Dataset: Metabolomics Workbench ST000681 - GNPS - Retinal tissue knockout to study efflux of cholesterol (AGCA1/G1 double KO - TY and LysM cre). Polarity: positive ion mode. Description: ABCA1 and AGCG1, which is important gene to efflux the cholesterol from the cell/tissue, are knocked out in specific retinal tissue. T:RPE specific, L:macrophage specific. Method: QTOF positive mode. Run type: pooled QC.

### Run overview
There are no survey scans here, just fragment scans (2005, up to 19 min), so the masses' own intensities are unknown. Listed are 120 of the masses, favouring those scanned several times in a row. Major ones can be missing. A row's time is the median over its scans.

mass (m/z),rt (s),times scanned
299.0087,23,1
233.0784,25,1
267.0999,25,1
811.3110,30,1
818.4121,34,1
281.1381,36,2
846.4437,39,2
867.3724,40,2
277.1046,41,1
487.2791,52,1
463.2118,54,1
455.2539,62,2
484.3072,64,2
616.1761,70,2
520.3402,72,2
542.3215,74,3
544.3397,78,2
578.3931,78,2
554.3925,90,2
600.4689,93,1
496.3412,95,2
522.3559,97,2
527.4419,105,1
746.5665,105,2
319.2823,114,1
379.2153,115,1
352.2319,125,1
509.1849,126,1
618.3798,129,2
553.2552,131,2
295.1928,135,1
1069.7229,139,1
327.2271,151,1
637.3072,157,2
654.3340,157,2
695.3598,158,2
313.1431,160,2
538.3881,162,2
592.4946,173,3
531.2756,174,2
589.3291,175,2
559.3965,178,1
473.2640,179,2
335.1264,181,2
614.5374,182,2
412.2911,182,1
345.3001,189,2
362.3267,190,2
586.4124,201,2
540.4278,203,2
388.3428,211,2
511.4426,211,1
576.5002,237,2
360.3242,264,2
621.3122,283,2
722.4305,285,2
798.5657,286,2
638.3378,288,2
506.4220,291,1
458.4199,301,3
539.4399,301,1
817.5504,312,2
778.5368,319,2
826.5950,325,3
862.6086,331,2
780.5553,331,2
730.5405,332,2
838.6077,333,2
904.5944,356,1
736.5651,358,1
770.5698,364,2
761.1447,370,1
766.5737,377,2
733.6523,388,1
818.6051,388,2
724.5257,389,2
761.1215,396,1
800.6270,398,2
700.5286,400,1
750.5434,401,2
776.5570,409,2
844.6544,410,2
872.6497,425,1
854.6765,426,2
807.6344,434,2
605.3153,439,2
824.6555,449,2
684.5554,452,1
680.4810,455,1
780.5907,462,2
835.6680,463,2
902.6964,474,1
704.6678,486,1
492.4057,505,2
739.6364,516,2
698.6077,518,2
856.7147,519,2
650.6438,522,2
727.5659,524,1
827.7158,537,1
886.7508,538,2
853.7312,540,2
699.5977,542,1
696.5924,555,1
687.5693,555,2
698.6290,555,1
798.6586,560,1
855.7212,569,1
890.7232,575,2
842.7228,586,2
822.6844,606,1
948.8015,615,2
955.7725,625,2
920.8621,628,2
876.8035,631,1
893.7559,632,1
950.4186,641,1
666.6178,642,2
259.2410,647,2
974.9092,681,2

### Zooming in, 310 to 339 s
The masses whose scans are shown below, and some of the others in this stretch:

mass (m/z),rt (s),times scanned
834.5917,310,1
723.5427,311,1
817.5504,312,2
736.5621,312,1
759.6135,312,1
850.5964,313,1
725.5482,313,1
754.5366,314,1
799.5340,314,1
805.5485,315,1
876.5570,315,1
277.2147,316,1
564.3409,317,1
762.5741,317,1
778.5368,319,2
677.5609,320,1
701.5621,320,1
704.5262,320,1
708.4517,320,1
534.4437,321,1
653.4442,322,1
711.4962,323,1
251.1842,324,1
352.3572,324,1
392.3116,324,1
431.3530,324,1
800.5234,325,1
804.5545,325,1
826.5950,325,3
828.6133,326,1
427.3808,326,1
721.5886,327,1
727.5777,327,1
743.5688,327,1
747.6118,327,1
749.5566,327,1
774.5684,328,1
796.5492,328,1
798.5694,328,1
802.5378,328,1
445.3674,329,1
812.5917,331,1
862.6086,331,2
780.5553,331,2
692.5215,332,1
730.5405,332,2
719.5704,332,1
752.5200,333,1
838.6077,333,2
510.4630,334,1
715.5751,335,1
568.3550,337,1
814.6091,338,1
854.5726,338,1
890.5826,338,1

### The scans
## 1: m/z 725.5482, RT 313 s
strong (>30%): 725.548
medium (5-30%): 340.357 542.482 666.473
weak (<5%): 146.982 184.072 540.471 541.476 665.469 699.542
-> Tentatively the lipid SM 34:2;O2 (C39H77N2O6P, [M+Na]+). The selected precursor is its M+2 isotope peak. Estimated probability 0.54.

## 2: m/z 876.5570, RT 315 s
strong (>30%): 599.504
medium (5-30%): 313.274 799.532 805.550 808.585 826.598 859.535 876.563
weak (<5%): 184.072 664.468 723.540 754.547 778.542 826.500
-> [M+NH4]+ of PI 36:4, C45H79O13P (rule-based lipid annotation).
Assigned peaks: 313.274 = C19H37O3+ | 599.504 = C39H67O4+ | 723.540 = C42H75O9+ | 799.532 = C40H80O13P+ (C5H3N lost) | 859.535 = C45H80O13P+ (NH3 lost) | 876.563 = precursor

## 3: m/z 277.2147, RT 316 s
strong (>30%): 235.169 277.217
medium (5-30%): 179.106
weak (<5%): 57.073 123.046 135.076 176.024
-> Ion C18H29O2+, likely [M+H]+ of C18H28O2; structure open. Estimated probability 0.97.
Assigned peaks: 179.106 = C11H15O2+ (C7H14 lost) | 235.169 = C15H23O2+ (C3H6 lost) | 277.217 = precursor

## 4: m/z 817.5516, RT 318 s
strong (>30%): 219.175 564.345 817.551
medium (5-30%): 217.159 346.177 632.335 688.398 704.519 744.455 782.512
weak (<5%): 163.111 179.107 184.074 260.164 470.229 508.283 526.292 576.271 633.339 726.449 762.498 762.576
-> Ion C48H73N4O7+, likely [M+NH4]+ of C48H69N3O7; structure open. Estimated probability 0.74. Likely class: Benzene and substituted derivatives.
Ranked candidates for C48H69N3O7 [M+NH4]+: CC(C)(C)c1cc(Cn2c(=O)n(Cc3cc(C(C)(C)C)c(O)c(C(C)(C)C)c3)c(=O)n(C(O)c3cc(C(C)(C)C)c(O)c(C(C)(C)C)c3)c2=O)cc(C(C)(C)C)c1O (in silico) 0.12 | CC(C)(C)c1cc(Cn2c(=O)n(Cc3cc(C(C)(C)C)c(O)c(C(C)(C)C)c3)c(=O)n(Cc3cc(C(C)(C)C)c(O)c(C(C)(C)CO)c3)c2=O)cc(C(C)(C)C)c1O (in silico) 0.04 | something else 0.84
Assigned peaks: 217.159 = C15H21O+ | 219.175 = C15H23O+ | 260.164 = C16H22NO2+ | 564.345 = C33H46N3O5+ | 632.335 = C36H46N3O7+ | 688.398 = C40H54N3O7+ | 744.455 = C44H62N3O7+ (C4H11N lost) | 782.512 = C48H68N3O6+ (H2O + NH3 lost) | 817.551 = precursor

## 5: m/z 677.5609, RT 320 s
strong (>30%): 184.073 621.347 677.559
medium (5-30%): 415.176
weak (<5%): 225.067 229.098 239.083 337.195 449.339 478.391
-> Ion formula probably C37H78N2O6P+.

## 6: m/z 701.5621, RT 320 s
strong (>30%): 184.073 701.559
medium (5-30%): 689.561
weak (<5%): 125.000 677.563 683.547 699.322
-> SM 34:2;O2, C39H77N2O6P, [M+H]+; sphingomyelin by its class-specific fragments.
Assigned peaks: 184.073 = C5H15NO4P+ | 701.559 = precursor

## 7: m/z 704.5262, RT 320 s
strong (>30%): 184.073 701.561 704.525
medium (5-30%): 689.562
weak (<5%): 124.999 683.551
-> Level 3: PC 30:1 | C38H74NO8P | [M+H]+.
Assigned peaks: 184.073 = C5H15NO4P+ | 704.525 = precursor

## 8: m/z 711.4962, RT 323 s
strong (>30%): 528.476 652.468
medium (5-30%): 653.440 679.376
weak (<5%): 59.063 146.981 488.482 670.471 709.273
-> Ion formula probably C42H67N2O7+. This ion alone may not settle the call. Estimated probability 0.84.
Assigned peaks: 528.476 = C35H62NO2+ | 652.468 = C41H64O6+• | 653.440 = C40H61O7+ (C2H6N2 lost)

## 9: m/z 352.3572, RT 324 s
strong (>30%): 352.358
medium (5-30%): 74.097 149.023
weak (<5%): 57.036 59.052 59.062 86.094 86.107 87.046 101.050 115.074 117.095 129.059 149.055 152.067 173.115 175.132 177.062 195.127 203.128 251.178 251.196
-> Ion formula probably C23H46NO+.

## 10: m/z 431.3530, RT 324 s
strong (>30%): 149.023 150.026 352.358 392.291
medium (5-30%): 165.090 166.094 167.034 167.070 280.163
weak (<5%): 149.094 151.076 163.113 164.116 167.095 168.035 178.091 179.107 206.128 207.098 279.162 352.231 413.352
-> Ion formula probably C28H47O3+.

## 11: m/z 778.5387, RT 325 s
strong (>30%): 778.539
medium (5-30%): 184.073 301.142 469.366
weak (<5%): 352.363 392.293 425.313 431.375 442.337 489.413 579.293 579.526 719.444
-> Level 3: PC 36:6 | C44H76NO8P | [M+H]+.
Assigned peaks: 184.073 = C5H15NO4P+ | 778.539 = precursor

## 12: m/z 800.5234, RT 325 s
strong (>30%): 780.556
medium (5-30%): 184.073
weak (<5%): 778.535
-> Ion formula probably C44H76NNaO8P+. This ion alone may not settle the call. Some main peaks are unassigned, so the spectrum may be mixed.

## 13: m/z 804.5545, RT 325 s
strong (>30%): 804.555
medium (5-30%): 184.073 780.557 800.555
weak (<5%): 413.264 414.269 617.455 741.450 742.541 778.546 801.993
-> Lipid: PC 38:7 (C46H78NO8P, [M+H]+). Sum composition; the individual chains are not resolved.
Assigned peaks: 184.073 = C5H15NO4P+ | 804.555 = precursor

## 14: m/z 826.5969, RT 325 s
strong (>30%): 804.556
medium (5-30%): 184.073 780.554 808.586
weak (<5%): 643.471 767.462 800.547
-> Mass differences fit H2O to 808.586, C2H6O to 780.554. No formula scored well. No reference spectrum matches.

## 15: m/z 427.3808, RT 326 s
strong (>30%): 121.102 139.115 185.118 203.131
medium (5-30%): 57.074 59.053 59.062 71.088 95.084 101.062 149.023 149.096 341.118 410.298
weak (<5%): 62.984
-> Ion C26H51O4+, likely [M+H]+ of C26H50O4; structure open. Some main peaks are unassigned, so the spectrum may be mixed.

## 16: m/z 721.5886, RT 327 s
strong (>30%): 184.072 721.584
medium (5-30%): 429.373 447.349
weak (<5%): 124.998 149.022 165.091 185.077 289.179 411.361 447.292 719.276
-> Ion formula probably C39H82N2O7P+. Estimated probability 0.54.
Assigned peaks: 165.091 = C10H13O2+ | 184.072 = C5H15NO4P+ | 721.584 = precursor

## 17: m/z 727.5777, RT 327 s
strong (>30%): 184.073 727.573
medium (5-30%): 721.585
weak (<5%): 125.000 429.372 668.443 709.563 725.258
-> [M+H]+ of SM 36:3;O2, C41H79N2O6P (rule-based lipid annotation).
Assigned peaks: 184.073 = C5H15NO4P+ | 429.372 = C29H49O2+ | 727.573 = precursor

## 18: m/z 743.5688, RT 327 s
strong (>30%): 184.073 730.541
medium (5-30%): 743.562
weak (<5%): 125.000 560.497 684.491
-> Ion formula probably C39H81N2NaO7P+. This ion alone may not settle the call. Some main peaks are unassigned, so the spectrum may be mixed.

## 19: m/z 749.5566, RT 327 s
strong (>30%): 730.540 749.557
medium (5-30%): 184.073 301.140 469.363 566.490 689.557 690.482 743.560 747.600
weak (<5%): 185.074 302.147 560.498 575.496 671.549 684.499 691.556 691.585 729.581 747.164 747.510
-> Elutes with scan 17, and together they fit one molecule, C41H79N2O6P, as [M+H]+ there and [M+Na]+ here. Likely the lipid SM 36:3;O2 (C41H79N2O6P, [M+Na]+). Estimated probability 0.88.
Assigned peaks: 690.482 = C38H70NNaO6P+ (C3H9N lost) | 749.557 = precursor

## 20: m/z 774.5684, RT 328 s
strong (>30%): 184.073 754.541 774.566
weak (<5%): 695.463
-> Ion formula probably C42H81NO9P+.

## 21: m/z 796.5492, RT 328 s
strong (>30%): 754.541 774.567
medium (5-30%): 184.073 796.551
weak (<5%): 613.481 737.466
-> Ion formula probably C42H80NNaO9P+. This ion alone may not settle the call. Some main peaks are unassigned, so the spectrum may be mixed.

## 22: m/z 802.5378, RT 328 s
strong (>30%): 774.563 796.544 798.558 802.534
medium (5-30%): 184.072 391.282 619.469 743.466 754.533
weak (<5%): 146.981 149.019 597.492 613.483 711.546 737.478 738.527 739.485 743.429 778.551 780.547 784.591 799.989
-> Ion formula probably C44H78NNaO8P+. Some main peaks are unassigned, so the spectrum may be mixed.

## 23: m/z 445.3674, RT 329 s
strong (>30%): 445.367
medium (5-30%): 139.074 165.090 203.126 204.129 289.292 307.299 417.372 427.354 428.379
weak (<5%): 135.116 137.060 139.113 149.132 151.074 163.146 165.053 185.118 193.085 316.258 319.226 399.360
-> Mass differences fit H2O to 427.354, CO to 417.372, CH2O2 to 399.360. By mass alone: 149.132 C11H17+. No formula scored well. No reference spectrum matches.

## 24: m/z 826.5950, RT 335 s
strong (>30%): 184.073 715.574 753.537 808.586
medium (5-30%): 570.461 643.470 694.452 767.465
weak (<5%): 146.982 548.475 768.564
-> Ion formula probably C46H85NO9P+. Estimated probability 0.61.
Assigned peaks: 184.073 = C5H15NO4P+ | 570.461 = C33H65NO4P+ | 643.470 = C36H68O7P+ | 694.452 = C39H67O8P+• | 753.537 = C43H78O8P+ (C3H7NO lost) | 808.586 = C46H83NO8P+ (H2O lost)

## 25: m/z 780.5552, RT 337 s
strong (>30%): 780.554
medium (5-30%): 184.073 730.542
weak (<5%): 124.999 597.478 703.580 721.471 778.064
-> phosphatidylcholine; PC 36:5; C44H78NO8P; [M+H]+.
Assigned peaks: 184.073 = C5H15NO4P+ | 780.554 = precursor

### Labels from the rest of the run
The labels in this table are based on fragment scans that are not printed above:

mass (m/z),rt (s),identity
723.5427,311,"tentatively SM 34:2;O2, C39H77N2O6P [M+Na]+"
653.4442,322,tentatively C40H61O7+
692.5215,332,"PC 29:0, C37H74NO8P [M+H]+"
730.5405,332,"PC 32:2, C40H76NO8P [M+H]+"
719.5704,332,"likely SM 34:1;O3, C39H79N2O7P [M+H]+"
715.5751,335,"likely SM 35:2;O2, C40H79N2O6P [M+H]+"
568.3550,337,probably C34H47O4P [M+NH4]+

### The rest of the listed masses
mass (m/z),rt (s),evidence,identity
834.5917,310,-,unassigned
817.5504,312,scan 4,probably C48H69N3O7 [M+NH4]+
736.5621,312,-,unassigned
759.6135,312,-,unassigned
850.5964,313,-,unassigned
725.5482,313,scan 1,perhaps an isotope peak of C39H77N2NaO6P+
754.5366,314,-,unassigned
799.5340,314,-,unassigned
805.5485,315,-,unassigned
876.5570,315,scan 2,"PI 36:4, C45H79O13P [M+NH4]+"
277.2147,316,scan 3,probably C18H28O2 [M+H]+
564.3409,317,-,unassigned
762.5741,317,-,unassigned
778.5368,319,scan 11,"PC 36:6, C44H76NO8P [M+H]+"
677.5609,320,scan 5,tentatively C37H78N2O6P+
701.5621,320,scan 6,"SM 34:2;O2, C39H77N2O6P [M+H]+"
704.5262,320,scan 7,"PC 30:1, C38H74NO8P [M+H]+"
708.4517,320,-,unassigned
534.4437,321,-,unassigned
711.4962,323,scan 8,tentatively C42H67N2O7+
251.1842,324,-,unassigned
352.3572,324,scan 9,tentatively C23H46NO+
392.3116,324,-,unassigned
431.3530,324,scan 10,tentatively C28H47O3+
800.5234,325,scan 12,tentatively C44H76NNaO8P+ (the spectrum may be mixed)
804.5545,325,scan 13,"PC 38:7, C46H78NO8P [M+H]+"
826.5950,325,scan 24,tentatively C46H85NO9P+
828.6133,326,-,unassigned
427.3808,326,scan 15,probably C26H50O4 [M+H]+ (the spectrum may be mixed)
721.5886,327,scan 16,tentatively C39H82N2O7P+
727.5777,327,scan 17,"SM 36:3;O2, C41H79N2O6P [M+H]+"
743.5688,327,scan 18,tentatively C39H81N2NaO7P+ (the spectrum may be mixed)
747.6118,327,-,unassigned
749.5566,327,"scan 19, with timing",probably [M+Na]+ of the molecule that gives 727.5777 (SM 36:3;O2)
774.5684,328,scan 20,tentatively C42H81NO9P+
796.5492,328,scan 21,tentatively C42H80NNaO9P+ (the spectrum may be mixed)
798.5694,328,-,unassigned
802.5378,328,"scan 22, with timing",probably [M+Na]+ of the molecule that gives 780.5553 (PC 36:5)
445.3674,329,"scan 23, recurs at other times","unassigned (perhaps background, or a peak's tail)"
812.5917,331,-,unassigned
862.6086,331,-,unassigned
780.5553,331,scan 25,"PC 36:5, C44H78NO8P [M+H]+"
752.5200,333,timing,probably [M+Na]+ of the molecule that gives 730.5405 (PC 32:2)
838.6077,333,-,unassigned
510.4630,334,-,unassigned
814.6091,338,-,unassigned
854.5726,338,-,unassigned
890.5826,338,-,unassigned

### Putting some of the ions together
- At 327 s, 2 masses probably come from one molecule, SM 36:3;O2 (C41H79N2O6P): 727.5777 [M+H]+ and 749.5566 [M+Na]+.
- At 331 s, 2 masses probably come from one molecule, PC 36:5 (C44H78NO8P): 780.5553 [M+H]+ and 802.5378 [M+Na]+.
- At 332 s, 2 masses probably come from one molecule, PC 32:2 (C40H76NO8P): 730.5405 [M+H]+ and 752.5200 [M+Na]+.